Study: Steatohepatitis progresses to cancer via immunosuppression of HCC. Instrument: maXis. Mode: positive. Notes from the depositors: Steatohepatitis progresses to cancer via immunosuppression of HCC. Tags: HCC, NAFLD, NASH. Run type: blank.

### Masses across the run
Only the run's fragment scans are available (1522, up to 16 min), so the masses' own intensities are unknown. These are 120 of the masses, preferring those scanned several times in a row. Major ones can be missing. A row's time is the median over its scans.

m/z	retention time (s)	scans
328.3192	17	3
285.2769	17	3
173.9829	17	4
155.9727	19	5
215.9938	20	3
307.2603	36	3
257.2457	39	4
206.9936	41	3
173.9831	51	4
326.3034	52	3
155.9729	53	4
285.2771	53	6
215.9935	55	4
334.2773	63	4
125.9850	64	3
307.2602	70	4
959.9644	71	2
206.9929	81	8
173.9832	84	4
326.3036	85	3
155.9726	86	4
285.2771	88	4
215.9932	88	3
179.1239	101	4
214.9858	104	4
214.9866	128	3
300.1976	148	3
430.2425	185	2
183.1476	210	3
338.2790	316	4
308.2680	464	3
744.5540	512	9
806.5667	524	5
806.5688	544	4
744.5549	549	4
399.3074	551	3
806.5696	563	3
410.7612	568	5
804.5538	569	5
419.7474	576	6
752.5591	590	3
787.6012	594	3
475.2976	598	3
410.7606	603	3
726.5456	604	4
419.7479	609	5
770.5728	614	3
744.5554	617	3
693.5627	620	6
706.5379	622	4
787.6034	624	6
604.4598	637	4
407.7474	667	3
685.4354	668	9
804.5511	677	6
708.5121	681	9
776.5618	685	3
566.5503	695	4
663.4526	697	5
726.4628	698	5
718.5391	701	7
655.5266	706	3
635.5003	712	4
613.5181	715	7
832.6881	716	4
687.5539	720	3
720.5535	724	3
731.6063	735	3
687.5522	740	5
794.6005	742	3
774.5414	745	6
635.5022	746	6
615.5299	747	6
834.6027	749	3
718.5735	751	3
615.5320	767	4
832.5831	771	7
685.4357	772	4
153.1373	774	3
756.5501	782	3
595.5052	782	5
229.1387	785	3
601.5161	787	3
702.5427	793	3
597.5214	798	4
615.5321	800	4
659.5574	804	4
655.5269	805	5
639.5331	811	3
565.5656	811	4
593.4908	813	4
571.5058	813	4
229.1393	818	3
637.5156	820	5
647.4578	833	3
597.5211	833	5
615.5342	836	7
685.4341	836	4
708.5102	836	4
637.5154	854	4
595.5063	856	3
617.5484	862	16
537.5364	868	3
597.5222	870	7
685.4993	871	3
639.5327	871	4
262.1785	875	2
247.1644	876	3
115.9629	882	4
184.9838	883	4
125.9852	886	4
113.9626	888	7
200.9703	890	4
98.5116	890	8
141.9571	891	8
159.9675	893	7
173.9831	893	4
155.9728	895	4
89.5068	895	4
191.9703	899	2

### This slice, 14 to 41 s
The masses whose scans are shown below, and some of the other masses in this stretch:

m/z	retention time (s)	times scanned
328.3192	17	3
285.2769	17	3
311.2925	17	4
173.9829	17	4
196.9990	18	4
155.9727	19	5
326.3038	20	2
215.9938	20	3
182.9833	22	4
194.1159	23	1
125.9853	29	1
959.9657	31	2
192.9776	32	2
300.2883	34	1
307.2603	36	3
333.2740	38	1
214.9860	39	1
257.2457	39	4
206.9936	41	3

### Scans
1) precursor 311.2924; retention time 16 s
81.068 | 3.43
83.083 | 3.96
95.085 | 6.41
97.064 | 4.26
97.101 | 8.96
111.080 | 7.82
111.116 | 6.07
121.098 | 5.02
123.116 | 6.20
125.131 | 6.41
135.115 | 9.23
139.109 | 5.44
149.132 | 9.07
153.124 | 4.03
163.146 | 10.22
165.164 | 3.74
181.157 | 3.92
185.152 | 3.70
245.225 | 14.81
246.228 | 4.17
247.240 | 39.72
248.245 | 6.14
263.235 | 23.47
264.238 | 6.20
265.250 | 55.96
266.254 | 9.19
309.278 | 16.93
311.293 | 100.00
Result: Composition C20H39O2+; not identified further. Possibly formed in the source.
Annotated peaks: 81.068: C6H9+ | 95.085: C7H11+ | 97.064: C6H9O+ | 97.101: C7H13+ | 111.080: C7H11O+ | 111.116: C8H15+ | 123.116: C9H15+ | 125.131: C9H17+ | 135.115: C10H15+ | 149.132: C11H17+ | 163.146: C12H19+ | 165.164: C12H21+ | 181.157: C12H21O+ | 185.152: C11H21O2+ | 245.225: C18H29+ | 247.240: C18H31+ | 263.235: C18H31O+ | 265.250: C18H33O+ (loss of C2H6O) | 311.293: precursor

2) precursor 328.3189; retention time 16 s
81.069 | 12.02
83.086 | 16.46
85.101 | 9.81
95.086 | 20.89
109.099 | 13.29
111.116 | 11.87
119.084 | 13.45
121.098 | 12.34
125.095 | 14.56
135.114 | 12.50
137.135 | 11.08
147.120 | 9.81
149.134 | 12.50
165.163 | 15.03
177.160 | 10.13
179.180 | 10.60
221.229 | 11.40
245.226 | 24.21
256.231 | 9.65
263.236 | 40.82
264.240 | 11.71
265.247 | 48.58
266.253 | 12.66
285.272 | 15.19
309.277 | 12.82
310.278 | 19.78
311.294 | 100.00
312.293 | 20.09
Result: Ion C20H42NO2+, likely [M+NH4]+ of C20H38O2; structure open. Some main peaks are unassigned, so the spectrum may be mixed.

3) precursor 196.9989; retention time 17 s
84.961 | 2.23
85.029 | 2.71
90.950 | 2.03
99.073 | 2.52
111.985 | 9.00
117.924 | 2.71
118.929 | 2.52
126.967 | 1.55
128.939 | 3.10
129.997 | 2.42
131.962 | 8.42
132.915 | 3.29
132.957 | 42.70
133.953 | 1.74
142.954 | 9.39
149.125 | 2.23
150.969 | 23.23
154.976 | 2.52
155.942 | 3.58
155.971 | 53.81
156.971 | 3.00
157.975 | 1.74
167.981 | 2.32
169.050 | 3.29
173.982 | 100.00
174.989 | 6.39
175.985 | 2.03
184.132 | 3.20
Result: Reads as inorganic or metal-containing ion.

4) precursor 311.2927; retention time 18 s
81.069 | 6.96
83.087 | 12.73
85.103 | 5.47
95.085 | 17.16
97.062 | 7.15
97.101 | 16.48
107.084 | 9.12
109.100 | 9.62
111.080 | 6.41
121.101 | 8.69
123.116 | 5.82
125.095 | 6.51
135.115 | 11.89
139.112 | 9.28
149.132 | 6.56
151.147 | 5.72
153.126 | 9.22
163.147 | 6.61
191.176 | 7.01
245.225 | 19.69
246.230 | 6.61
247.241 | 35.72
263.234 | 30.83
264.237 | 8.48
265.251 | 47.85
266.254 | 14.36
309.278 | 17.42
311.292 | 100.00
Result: Composition C20H39O2+; not identified further. Possibly formed in the source.
Annotated peaks: 81.069: C6H9+ | 83.087: C6H11+ | 95.085: C7H11+ | 97.101: C7H13+ | 109.100: C8H13+ | 111.080: C7H11O+ | 121.101: C9H13+ | 123.116: C9H15+ | 125.095: C8H13O+ | 135.115: C10H15+ | 139.112: C9H15O+ | 149.132: C11H17+ | 151.147: C11H19+ | 153.126: C10H17O+ | 163.147: C12H19+ | 245.225: C18H29+ | 247.241: C18H31+ | 263.234: C18H31O+ | 265.251: C18H33O+ (loss of C2H6O) | 311.292: precursor

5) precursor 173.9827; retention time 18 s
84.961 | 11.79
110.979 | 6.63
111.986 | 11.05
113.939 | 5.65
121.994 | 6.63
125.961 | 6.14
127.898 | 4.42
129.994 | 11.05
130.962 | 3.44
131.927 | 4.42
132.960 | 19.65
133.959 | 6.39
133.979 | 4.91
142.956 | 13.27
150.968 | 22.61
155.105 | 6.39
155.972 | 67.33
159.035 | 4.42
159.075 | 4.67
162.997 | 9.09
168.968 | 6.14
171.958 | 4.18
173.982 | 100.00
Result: Reads as inorganic or metal-containing ion. This scan alone may not settle the call.

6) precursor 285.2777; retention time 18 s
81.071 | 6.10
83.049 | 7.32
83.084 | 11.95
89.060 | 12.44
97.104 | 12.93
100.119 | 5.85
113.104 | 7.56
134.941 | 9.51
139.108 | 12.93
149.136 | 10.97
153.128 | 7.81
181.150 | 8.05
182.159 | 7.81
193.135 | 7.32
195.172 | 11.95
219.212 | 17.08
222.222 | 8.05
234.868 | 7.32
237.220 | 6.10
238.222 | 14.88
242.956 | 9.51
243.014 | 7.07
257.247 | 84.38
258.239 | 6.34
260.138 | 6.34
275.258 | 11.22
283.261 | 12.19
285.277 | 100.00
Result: Best ion formula, uncertain: C18H37O2+. Likely class: Fatty Acyls.
Annotated peaks: 81.071: C6H9+ | 83.049: C5H7O+ | 83.084: C6H11+ | 153.128: C10H17O+ | 219.212: C16H27+ | 237.220: C16H29O+ | 257.247: C16H33O2+ (loss of C2H4) | 285.277: precursor
Structure candidates for C18H36O2 [M+H]+, most likely first: stearic acid, CCCCCCCCCCCCCCCCCC(=O)O (26%) | ethyl hexadecanoate, CCCCCCCCCCCCCCCC(=O)OCC (9%) | something else (65%)

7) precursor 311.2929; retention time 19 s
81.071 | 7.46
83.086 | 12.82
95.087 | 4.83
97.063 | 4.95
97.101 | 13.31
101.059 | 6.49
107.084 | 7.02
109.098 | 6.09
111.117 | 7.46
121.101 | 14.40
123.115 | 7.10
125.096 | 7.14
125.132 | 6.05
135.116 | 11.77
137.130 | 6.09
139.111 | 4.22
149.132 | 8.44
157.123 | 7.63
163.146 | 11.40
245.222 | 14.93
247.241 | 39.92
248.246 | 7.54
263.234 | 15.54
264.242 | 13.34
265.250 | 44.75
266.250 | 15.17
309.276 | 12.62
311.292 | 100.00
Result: Composition C20H39O2+; not identified further. Likely class: Fatty Acyls. Possibly formed in the source.
Annotated peaks: 81.071: C6H9+ | 83.086: C6H11+ | 95.087: C7H11+ | 97.063: C6H9O+ | 97.101: C7H13+ | 101.059: C5H9O2+ | 107.084: C8H11+ | 111.117: C8H15+ | 121.101: C9H13+ | 125.096: C8H13O+ | 125.132: C9H17+ | 135.116: C10H15+ | 139.111: C9H15O+ | 149.132: C11H17+ | 157.123: C9H17O2+ | 247.241: C18H31+ | 263.234: C18H31O+ | 265.250: C18H33O+ (loss of C2H6O) | 311.292: precursor

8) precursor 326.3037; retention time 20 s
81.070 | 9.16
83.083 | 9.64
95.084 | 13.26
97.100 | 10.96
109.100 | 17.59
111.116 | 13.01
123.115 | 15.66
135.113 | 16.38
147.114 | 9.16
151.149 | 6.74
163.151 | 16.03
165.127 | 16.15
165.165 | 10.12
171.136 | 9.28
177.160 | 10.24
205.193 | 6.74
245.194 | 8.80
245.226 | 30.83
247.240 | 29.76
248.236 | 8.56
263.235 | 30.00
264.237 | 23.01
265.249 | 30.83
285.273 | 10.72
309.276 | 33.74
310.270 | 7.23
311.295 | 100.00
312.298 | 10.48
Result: Composition C20H40NO2+; not identified further. This scan alone may not settle the call.
Annotated peaks: 81.070: C6H9+ | 95.084: C7H11+ | 97.100: C7H13+ | 109.100: C8H13+ | 111.116: C8H15+ | 151.149: C11H19+ | 165.127: C11H17O+ | 245.226: C18H29+ | 247.240: C18H31+ | 248.236: C17H30N+ | 263.235: C18H31O+ | 265.249: C18H33O+ (loss of C2H7NO) | 309.276: C20H37O2+ (loss of NH3) | 310.270: C19H36NO2+ (loss of CH4)

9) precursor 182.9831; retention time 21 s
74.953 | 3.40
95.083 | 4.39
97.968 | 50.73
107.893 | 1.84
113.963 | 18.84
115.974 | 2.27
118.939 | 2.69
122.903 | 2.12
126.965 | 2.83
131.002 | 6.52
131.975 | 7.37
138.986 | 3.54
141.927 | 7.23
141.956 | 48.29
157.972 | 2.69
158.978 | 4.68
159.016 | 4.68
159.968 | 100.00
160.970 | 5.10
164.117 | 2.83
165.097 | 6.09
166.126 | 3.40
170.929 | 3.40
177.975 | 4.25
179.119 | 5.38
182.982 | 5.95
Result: Reads as inorganic or metal-containing ion.

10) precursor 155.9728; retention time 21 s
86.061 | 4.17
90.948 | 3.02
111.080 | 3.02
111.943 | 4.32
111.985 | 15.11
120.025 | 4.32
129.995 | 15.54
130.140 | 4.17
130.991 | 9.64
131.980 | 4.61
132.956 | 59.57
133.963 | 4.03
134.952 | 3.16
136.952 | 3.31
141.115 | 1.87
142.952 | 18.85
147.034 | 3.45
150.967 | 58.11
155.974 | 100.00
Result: Reads as inorganic or metal-containing ion.

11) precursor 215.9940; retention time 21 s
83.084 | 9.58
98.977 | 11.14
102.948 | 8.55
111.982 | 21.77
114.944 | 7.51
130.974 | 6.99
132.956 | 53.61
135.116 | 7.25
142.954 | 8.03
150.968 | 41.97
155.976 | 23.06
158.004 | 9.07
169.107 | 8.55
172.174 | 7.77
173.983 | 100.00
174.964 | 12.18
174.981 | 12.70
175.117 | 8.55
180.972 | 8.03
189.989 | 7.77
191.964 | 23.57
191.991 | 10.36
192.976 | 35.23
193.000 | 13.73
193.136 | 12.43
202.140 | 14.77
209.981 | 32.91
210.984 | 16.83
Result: Reads as inorganic or metal-containing ion. This scan alone may not settle the call.

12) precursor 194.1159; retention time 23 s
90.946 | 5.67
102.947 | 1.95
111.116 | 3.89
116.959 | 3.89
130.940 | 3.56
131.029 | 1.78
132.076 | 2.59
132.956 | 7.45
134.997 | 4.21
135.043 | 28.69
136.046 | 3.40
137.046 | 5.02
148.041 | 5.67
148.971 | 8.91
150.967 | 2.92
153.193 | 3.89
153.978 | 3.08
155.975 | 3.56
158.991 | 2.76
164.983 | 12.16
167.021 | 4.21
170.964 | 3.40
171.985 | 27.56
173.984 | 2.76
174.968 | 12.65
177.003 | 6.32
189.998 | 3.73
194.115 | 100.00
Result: Precursor loses C3H9N to 135.043. By mass alone: 111.116 C8H15+. No formula scored well. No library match.

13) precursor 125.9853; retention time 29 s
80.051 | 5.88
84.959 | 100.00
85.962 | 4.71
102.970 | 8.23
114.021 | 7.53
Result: Probably not a sample metabolite as such: calcium adduct ion, CaC3H4NO2+. This scan alone may not settle the call.

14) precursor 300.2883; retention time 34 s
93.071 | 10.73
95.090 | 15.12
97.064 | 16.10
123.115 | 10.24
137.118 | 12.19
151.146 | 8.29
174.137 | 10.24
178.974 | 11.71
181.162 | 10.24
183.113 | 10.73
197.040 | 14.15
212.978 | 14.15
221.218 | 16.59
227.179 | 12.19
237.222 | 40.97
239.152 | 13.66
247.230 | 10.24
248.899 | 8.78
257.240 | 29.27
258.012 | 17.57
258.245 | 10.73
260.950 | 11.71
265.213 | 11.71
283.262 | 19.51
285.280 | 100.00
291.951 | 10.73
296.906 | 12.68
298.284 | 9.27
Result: Best ion formula, uncertain: C18H38NO2+.

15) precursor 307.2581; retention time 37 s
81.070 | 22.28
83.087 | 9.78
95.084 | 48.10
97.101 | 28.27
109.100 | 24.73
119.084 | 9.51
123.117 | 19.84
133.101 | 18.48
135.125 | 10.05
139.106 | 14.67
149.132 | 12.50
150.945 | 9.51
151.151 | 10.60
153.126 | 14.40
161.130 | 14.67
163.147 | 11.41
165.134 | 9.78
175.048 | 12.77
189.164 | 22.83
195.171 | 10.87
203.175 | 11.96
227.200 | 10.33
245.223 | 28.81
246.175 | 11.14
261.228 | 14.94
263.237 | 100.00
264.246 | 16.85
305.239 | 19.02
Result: By mass alone: 97.101 C7H13+, 83.087 C6H11+, 81.070 C6H9+. No formula scored well. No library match.

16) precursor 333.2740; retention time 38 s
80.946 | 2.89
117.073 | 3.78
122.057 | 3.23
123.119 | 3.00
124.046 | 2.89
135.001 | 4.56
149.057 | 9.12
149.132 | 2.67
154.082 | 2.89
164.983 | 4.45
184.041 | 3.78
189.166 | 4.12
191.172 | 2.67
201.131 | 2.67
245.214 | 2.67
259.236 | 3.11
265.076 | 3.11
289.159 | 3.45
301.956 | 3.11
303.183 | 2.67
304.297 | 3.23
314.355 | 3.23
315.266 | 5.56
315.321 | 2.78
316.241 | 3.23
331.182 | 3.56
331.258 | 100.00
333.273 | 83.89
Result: Composition C20H38NaO2+; not identified further. This ion alone may not settle the call.

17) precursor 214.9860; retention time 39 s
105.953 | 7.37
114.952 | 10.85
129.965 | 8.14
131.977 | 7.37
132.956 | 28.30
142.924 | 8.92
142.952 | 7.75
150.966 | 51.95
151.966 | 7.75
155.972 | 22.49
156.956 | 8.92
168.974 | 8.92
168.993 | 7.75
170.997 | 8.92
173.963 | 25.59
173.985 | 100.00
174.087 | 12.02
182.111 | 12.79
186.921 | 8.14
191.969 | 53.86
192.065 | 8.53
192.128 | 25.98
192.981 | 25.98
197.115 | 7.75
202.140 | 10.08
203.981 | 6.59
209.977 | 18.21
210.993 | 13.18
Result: Reads as inorganic or metal-containing ion. This scan alone may not settle the call.

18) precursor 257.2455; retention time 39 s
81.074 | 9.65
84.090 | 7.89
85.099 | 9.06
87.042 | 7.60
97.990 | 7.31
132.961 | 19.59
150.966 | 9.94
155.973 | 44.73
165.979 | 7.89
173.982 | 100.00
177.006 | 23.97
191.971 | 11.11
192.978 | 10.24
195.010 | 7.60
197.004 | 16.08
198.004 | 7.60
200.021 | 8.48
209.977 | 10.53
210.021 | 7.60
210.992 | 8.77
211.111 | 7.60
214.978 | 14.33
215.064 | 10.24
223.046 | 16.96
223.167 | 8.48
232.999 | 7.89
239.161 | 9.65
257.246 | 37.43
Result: Best ion formula, uncertain: C16H33O2+. Possibly formed in the source. Some main peaks are unassigned, so the spectrum may be mixed.

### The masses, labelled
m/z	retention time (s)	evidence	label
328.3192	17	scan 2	probably C20H38O2 [M+NH4]+ (the spectrum may be mixed)
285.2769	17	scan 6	tentatively C18H37O2+
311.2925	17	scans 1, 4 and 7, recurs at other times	C20H39O2+ (perhaps background, or a peak's tail)
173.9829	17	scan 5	probably an inorganic or metal-containing ion
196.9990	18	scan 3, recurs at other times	probably an inorganic or metal-containing ion (perhaps background, or a peak's tail)
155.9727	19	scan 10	probably an inorganic or metal-containing ion
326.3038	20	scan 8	probably C20H40NO2+
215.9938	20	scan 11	probably an inorganic or metal-containing ion
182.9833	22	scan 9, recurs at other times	probably an inorganic or metal-containing ion (perhaps background, or a peak's tail)
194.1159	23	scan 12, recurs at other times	unlabelled (perhaps background, or a peak's tail)
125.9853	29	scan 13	probably a calcium adduct ion
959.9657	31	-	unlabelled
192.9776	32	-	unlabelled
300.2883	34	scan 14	tentatively C18H38NO2+
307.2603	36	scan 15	unlabelled
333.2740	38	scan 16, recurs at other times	probably C20H38NaO2+ (perhaps background, or a peak's tail)
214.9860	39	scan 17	probably an inorganic or metal-containing ion
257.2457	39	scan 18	tentatively C16H33O2+ (the spectrum may be mixed)
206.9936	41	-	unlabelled